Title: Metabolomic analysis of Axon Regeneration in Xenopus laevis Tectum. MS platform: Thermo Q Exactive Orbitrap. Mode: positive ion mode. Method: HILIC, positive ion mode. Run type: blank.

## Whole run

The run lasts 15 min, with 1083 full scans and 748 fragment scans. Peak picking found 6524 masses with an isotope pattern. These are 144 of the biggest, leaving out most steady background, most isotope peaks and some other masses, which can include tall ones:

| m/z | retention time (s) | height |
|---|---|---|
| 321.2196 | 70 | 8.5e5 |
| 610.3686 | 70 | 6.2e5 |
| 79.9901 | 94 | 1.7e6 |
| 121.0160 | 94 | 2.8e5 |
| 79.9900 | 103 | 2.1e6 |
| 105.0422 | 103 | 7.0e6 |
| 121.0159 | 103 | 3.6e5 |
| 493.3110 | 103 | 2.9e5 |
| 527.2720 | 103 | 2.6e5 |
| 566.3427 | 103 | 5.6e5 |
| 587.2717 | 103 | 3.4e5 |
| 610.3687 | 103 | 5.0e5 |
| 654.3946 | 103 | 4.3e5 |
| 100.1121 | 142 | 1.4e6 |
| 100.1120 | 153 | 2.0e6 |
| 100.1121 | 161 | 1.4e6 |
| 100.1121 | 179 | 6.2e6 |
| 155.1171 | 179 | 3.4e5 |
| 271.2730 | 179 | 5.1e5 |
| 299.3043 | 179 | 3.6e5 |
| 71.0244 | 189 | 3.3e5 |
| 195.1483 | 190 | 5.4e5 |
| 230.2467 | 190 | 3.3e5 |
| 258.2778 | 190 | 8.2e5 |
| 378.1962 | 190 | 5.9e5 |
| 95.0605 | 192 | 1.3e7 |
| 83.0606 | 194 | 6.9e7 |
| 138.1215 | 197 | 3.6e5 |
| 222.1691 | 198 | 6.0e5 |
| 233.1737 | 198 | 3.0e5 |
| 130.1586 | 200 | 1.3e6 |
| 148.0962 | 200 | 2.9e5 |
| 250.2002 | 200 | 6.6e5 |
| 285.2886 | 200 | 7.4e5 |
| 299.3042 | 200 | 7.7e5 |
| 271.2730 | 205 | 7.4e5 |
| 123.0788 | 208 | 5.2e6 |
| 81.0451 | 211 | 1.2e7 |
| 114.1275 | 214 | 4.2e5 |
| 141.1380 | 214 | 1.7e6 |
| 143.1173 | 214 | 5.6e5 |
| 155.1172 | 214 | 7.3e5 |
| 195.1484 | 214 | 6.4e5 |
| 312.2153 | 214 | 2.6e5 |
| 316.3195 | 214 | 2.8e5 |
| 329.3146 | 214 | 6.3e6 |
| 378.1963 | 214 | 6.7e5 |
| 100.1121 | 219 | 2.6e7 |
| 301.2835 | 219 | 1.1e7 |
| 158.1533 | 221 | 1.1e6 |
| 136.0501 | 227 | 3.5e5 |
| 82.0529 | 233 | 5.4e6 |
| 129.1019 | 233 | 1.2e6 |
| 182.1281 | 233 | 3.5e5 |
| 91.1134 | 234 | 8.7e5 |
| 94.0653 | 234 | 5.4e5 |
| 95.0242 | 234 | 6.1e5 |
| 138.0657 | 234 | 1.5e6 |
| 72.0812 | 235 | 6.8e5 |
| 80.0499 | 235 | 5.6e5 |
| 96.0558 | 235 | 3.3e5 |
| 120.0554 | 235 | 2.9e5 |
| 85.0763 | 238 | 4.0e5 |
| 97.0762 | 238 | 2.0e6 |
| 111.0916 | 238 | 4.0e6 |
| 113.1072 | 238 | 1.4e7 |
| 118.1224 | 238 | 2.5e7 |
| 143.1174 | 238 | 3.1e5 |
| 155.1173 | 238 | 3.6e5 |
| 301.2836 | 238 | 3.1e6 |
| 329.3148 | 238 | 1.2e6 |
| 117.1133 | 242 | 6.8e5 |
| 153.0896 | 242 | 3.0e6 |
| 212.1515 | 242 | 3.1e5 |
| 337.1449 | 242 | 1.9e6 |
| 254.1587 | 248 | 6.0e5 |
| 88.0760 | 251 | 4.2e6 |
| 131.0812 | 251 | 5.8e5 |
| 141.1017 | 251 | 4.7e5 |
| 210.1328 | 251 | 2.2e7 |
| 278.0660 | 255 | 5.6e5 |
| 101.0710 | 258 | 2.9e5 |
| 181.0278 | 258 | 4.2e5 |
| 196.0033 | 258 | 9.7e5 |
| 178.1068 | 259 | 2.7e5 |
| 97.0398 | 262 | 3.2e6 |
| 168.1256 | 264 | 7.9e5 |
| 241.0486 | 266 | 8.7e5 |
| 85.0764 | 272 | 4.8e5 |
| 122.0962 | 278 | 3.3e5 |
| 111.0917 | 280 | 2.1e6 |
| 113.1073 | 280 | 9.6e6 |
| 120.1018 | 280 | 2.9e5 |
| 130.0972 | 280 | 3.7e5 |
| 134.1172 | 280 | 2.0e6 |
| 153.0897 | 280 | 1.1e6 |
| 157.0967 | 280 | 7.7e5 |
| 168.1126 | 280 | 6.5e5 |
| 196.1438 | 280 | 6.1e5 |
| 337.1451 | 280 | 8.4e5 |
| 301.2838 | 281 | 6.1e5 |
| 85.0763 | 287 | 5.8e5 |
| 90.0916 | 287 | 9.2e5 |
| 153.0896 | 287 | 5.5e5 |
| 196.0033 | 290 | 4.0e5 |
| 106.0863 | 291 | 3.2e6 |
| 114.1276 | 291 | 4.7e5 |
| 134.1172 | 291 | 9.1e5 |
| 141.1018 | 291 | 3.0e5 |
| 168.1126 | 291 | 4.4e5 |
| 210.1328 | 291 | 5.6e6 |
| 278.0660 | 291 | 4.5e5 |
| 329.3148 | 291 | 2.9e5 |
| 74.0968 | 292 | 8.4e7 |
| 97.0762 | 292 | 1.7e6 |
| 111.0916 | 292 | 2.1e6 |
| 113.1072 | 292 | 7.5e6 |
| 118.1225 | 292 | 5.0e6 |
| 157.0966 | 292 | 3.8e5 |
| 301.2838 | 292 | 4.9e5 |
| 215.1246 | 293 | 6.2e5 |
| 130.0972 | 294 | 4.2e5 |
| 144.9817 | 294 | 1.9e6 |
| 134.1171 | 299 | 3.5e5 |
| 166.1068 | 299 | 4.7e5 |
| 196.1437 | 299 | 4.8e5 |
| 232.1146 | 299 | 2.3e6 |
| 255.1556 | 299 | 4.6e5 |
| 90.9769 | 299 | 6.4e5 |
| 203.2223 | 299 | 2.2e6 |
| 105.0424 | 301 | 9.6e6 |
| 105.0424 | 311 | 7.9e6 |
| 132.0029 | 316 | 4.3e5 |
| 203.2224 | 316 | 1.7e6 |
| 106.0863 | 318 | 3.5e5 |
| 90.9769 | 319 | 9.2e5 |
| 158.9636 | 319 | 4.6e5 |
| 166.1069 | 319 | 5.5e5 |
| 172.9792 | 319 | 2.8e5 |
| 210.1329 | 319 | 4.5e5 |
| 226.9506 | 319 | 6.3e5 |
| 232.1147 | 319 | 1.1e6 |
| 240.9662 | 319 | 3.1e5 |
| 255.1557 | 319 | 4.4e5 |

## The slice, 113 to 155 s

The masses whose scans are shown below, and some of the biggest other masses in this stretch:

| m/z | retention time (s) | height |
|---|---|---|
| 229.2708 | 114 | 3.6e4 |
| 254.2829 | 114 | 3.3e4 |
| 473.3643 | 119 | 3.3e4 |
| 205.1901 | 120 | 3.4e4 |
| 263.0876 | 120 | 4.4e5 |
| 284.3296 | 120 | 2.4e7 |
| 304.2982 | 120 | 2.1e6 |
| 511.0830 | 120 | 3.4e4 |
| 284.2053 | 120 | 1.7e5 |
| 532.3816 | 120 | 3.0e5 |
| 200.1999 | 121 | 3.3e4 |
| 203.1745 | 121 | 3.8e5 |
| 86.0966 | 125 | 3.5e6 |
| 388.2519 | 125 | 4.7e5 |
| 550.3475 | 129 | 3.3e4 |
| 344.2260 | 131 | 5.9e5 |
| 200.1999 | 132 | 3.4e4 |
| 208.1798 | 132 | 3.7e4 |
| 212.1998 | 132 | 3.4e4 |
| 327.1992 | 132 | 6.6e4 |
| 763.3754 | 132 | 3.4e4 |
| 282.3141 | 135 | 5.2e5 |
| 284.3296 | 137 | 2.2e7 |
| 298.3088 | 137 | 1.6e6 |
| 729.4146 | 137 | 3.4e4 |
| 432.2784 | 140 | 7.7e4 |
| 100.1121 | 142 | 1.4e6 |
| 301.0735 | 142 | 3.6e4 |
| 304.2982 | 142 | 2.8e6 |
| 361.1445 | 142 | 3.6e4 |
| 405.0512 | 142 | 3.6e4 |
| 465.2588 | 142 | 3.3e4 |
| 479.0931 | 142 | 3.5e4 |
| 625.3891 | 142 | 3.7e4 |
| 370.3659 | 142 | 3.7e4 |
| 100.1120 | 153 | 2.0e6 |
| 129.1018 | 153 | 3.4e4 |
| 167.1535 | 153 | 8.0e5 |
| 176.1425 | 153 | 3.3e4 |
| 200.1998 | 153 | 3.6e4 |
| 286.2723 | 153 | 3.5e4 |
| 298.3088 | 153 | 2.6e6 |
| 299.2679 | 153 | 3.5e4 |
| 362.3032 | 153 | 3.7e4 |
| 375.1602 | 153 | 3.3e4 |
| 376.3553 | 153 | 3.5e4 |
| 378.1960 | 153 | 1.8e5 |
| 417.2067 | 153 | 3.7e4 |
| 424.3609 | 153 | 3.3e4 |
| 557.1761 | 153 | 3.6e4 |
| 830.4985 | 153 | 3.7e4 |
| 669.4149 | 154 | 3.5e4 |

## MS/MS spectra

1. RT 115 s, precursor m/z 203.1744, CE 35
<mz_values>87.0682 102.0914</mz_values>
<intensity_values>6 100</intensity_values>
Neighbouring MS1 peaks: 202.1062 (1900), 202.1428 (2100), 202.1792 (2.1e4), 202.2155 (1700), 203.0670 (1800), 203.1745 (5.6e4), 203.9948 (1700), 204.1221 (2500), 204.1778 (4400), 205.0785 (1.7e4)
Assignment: Best ion formula, uncertain: C10H23N2O2+. Estimated probability 0.83.

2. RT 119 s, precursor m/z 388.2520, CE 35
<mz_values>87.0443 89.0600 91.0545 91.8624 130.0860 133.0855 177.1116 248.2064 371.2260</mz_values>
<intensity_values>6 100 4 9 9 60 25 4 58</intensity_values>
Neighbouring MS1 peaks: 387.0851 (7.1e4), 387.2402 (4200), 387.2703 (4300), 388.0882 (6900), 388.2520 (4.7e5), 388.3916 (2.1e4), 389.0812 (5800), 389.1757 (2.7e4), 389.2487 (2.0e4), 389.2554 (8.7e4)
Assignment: Losses from the precursor: NH3 to 371.2260. Tentatively Octaethylene glycol, OCCOCCOCCOCCOCCOCCOCCOCCO (C16H34O9, [M+NH4]+). Estimated probability 0.67.
Possible structures for C16H34O9 [M+NH4]+ (probability): Octaethylene glycol, OCCOCCOCCOCCOCCOCCOCCOCCO (0.67); something else (0.33)

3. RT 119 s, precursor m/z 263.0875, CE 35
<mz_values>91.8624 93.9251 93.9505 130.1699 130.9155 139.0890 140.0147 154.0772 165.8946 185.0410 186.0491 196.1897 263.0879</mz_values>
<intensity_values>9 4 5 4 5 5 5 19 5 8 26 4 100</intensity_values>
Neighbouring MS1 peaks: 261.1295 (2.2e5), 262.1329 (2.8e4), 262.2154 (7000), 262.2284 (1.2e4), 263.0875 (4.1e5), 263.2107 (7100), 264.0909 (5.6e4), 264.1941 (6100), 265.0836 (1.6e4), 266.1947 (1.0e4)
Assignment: Losses from the precursor: C6H6 to 185.0410. Tentatively triphenylsulfonium, c1ccc([S+](c2ccccc2)c2ccccc2)cc1 (C18H15S, [M]+). A better scan would help confirm this. Estimated probability 0.66.
Possible structures for C18H15S [M]+ (probability): triphenylsulfonium, c1ccc([S+](c2ccccc2)c2ccccc2)cc1 (0.66); something else (0.34)

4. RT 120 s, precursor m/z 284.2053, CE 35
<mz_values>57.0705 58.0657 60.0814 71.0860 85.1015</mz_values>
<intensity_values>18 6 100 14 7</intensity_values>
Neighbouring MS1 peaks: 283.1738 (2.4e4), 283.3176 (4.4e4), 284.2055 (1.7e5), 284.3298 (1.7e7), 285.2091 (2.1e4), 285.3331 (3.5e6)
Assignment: Best ion formula, uncertain: C12H30NO6+. This spectrum alone may not be enough to confirm it. Estimated probability 0.71. The spectrum may be mixed.

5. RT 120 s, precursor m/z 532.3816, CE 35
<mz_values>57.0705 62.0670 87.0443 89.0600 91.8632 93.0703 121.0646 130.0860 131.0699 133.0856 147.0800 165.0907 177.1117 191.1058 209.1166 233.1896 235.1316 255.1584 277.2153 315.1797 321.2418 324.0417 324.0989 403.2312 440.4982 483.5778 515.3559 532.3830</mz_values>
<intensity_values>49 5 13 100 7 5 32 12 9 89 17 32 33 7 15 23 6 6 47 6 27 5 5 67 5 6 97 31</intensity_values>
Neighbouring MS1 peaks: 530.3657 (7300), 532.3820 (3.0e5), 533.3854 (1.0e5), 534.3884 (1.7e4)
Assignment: Losses from the precursor: NH3 to 515.3559. [M+NH4]+ of C28H50O8; a weak lead is CC(C)(C)CC(C)(C)c1ccc(OCCOCCOCCOCCOCCOCCOCCO)cc1 or something close to it. Estimated probability 0.52.
Possible structures for C28H50O8 [M+NH4]+ (probability): CC(C)(C)CC(C)(C)c1ccc(OCCOCCOCCOCCOCCOCCOCCO)cc1 (0.43); something else (0.57)

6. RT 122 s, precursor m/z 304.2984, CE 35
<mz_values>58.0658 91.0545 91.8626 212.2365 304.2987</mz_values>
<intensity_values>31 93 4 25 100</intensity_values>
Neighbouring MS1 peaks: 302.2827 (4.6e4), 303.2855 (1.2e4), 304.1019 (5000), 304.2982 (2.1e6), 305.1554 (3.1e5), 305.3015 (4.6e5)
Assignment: [M]+ of C21H38N: Benzododecinium, CCCCCCCCCCCC[N+](C)(C)Cc1ccccc1, or an isomer much like it. Estimated probability 0.97. Class: Benzene and substituted derivatives.

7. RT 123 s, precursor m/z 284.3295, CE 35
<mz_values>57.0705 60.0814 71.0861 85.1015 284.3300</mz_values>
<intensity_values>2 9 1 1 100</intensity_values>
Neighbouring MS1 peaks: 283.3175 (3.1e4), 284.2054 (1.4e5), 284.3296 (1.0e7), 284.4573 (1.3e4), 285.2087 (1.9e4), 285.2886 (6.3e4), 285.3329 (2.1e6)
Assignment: Likely formula C19H42N ([M]+, ion C19H42N+). Estimated probability 1.00. Class: Organonitrogen compounds.
Possible structures for C19H42N [M]+ (probability): cetrimonium, CCCCCCCCCCCCCCCC[N+](C)(C)C (0.14); something else (0.86)

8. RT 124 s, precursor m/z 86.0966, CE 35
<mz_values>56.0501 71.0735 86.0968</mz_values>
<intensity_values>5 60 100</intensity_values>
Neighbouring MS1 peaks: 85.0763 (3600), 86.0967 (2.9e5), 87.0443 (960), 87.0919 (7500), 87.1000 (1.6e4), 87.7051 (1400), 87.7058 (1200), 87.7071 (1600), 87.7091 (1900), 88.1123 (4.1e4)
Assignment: Best ion formula, uncertain: C5H12N+. Estimated probability 0.84.
Possible structures (probability): n,n,n-trimethylethenaminium, C=C[N+](C)(C)C as [M]+ (0.17); diethyl(methanidylidene)azanium, [CH-]=[N+](CC)CC as [M+H]+ (0.07); N-ethenyl-N-methylethanamine, C=CN(C)CC as [M+H]+ (0.03); something else (0.73)

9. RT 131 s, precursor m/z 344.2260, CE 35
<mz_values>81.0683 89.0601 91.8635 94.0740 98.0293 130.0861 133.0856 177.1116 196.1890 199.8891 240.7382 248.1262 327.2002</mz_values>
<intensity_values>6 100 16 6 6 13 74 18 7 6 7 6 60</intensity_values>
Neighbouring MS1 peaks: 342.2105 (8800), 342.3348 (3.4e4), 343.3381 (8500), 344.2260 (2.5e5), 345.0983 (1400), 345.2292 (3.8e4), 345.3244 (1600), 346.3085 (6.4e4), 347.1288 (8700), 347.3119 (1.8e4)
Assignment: Best structure, with high confidence: heptaethylene glycol, OCCOCCOCCOCCOCCOCCOCCO (C14H30O8, [M+NH4]+). Estimated probability 0.93. Class: Organooxygen compounds.
Possible structures for C14H30O8 [M+NH4]+ (probability): heptaethylene glycol, OCCOCCOCCOCCOCCOCCOCCO (0.93); something else (0.07)

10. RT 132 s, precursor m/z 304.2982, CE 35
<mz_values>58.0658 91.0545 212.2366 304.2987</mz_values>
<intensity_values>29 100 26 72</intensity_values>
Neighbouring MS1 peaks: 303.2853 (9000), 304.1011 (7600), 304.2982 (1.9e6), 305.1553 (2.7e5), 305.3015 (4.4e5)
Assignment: [M]+ of C21H38N: Benzododecinium, CCCCCCCCCCCC[N+](C)(C)Cc1ccccc1, or an isomer much like it. Estimated probability 0.97.

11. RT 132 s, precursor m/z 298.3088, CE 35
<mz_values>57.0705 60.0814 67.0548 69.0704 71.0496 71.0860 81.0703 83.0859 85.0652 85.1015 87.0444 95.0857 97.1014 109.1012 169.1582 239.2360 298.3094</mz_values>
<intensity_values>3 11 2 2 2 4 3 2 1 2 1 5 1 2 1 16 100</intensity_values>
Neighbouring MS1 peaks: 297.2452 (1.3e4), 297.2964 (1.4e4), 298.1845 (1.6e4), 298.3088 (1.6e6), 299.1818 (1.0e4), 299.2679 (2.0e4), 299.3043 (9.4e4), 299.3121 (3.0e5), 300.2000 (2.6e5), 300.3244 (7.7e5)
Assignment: Losses from the precursor: C3H9N to 239.2360. Likely formula C19H40NO ([M]+, ion C19H40NO+). Estimated probability 0.76.
Possible structures for C19H40NO [M]+ (probability): CCCCCCCCCCCCC(=O)CCC[N+](C)(C)C (in silico) (0.15); trimethyl(5-oxohexadecyl)azanium, CCCCCCCCCCCC(=O)CCCC[N+](C)(C)C (0.05); something else (0.80)

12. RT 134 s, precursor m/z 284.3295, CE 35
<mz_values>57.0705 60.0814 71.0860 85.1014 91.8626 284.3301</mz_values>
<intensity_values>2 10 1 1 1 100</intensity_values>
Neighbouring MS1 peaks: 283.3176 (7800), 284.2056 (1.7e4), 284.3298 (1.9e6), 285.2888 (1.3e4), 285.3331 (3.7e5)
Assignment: Likely formula C19H42N ([M]+, ion C19H42N+). Estimated probability 1.00.
Possible structures for C19H42N [M]+ (probability): cetrimonium, CCCCCCCCCCCCCCCC[N+](C)(C)C (0.14); something else (0.86)

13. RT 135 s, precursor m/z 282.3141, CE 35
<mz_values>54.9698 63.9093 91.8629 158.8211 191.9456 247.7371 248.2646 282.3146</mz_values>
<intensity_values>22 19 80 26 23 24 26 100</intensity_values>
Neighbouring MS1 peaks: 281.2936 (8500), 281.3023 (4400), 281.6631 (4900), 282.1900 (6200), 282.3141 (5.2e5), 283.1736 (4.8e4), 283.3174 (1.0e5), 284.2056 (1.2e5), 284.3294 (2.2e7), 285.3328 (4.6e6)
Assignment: The ion is C19H40N+. A better scan would help confirm this. Much of the strong signal is not assigned to this ion.

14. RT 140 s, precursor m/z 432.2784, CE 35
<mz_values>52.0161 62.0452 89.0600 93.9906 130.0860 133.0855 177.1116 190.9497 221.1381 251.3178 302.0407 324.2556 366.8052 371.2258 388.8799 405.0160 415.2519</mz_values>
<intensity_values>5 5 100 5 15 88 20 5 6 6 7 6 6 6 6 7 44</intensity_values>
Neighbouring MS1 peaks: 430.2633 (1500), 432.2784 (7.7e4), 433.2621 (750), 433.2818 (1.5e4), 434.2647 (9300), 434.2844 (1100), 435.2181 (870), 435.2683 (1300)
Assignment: Likely Nonaethylene glycol, OCCOCCOCCOCCOCCOCCOCCOCCOCCO (C18H38O10, [M+NH4]+). Estimated probability 0.74. Class: Organooxygen compounds.
Possible structures for C18H38O10 [M+NH4]+ (probability): Nonaethylene glycol, OCCOCCOCCOCCOCCOCCOCCOCCOCCO (0.74); something else (0.26)

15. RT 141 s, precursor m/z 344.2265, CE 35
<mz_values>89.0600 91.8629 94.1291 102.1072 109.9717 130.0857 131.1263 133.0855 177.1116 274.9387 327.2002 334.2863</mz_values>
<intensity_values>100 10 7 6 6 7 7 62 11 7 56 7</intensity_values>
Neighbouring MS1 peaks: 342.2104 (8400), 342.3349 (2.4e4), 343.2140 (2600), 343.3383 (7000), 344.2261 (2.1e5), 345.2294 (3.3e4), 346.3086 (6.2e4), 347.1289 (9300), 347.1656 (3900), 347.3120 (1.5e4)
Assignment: Best structure, with high confidence: heptaethylene glycol, OCCOCCOCCOCCOCCOCCOCCO (C14H30O8, [M+NH4]+). Estimated probability 0.93.
Possible structures for C14H30O8 [M+NH4]+ (probability): heptaethylene glycol, OCCOCCOCCOCCOCCOCCOCCO (0.93); something else (0.07)

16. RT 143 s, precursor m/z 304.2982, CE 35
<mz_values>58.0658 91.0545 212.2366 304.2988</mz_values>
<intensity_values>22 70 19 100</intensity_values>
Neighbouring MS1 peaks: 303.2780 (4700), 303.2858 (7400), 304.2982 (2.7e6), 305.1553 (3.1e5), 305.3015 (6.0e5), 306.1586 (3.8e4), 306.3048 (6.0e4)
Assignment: [M]+ of C21H38N: Benzododecinium, CCCCCCCCCCCC[N+](C)(C)Cc1ccccc1, or an isomer much like it. Estimated probability 0.97. Class: Benzene and substituted derivatives.

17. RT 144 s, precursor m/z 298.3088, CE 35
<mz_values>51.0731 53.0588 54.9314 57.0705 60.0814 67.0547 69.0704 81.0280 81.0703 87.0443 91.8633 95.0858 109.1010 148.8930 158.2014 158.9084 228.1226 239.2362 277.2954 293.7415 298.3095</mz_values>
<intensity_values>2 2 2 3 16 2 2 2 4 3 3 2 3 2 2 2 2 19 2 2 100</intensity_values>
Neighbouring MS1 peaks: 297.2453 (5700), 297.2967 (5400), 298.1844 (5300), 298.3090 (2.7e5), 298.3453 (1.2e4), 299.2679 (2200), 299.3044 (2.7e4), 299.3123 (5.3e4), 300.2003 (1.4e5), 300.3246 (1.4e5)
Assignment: The ion is C19H40NO+. Estimated probability 0.98.
Possible structures for C19H40NO [M]+ (probability): trimethyl(5-oxohexadecyl)azanium, CCCCCCCCCCCC(=O)CCCC[N+](C)(C)C (0.13); CCCCCCCCCCCCC(=O)CCC[N+](C)(C)C (in silico) (0.06); something else (0.81)

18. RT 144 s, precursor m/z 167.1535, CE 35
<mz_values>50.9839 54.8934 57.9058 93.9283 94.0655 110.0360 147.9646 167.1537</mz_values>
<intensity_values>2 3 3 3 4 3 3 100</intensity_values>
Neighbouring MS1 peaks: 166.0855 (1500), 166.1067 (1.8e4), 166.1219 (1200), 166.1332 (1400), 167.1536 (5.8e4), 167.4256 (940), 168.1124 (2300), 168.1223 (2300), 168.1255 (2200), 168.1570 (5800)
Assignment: The ion is C10H19N2+. A better scan would help confirm this.

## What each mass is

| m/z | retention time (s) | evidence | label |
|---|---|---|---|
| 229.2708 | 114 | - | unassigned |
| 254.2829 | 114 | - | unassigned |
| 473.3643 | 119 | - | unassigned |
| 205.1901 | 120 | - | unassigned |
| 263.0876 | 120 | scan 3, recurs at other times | tentatively triphenylsulfonium, C18H15S [M]+ (perhaps background, or a peak's tail) |
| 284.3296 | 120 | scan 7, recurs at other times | probably C19H42N [M]+ (perhaps background, or a peak's tail) |
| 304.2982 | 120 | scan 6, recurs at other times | Benzododecinium or an isomer, C21H38N [M]+, usually a lab contaminant (perhaps background, or a peak's tail) |
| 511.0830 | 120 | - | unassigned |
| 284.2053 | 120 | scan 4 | tentatively C12H30NO6+ (the spectrum may be mixed) |
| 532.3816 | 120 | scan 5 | tentatively CC(C)(C)CC(C)(C)c1ccc(OCCOCCOCCOCCOCCOCCOCCO)cc1 or an isomer, C28H50O8 [M+NH4]+, usually a lab contaminant |
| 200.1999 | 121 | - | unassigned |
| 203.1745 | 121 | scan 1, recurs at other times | tentatively C10H23N2O2+ (perhaps background, or a peak's tail) |
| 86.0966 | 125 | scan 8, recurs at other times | tentatively C5H12N+ (perhaps background, or a peak's tail) |
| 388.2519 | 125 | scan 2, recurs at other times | tentatively Octaethylene glycol, C16H34O9 [M+NH4]+, usually a lab contaminant (perhaps background, or a peak's tail) |
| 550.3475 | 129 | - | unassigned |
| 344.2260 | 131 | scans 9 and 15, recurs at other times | heptaethylene glycol, C14H30O8 [M+NH4]+, usually a lab contaminant (perhaps background, or a peak's tail) |
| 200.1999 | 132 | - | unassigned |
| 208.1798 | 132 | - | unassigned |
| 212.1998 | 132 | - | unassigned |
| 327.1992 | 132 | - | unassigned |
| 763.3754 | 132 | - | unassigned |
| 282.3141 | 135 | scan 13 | probably C19H40N+ (the spectrum may be mixed) |
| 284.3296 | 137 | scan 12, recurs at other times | probably C19H42N [M]+ (perhaps background, or a peak's tail) |
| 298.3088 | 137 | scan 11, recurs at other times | probably C19H40NO [M]+ (perhaps background, or a peak's tail) |
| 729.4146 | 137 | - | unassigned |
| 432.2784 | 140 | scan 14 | likely Nonaethylene glycol, C18H38O10 [M+NH4]+, usually a lab contaminant |
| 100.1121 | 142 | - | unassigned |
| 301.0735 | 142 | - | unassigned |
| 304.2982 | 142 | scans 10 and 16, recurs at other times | Benzododecinium or an isomer, C21H38N [M]+, usually a lab contaminant (perhaps background, or a peak's tail) |
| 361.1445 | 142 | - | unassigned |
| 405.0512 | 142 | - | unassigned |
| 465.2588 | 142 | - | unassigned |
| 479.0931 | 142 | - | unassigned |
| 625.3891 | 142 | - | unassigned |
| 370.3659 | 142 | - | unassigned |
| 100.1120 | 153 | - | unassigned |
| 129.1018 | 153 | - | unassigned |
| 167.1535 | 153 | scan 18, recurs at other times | probably C10H19N2+ (perhaps background, or a peak's tail) |
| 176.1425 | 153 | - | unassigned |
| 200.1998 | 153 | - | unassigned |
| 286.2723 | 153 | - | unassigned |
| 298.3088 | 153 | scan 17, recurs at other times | C19H40NO+ (perhaps background, or a peak's tail) |
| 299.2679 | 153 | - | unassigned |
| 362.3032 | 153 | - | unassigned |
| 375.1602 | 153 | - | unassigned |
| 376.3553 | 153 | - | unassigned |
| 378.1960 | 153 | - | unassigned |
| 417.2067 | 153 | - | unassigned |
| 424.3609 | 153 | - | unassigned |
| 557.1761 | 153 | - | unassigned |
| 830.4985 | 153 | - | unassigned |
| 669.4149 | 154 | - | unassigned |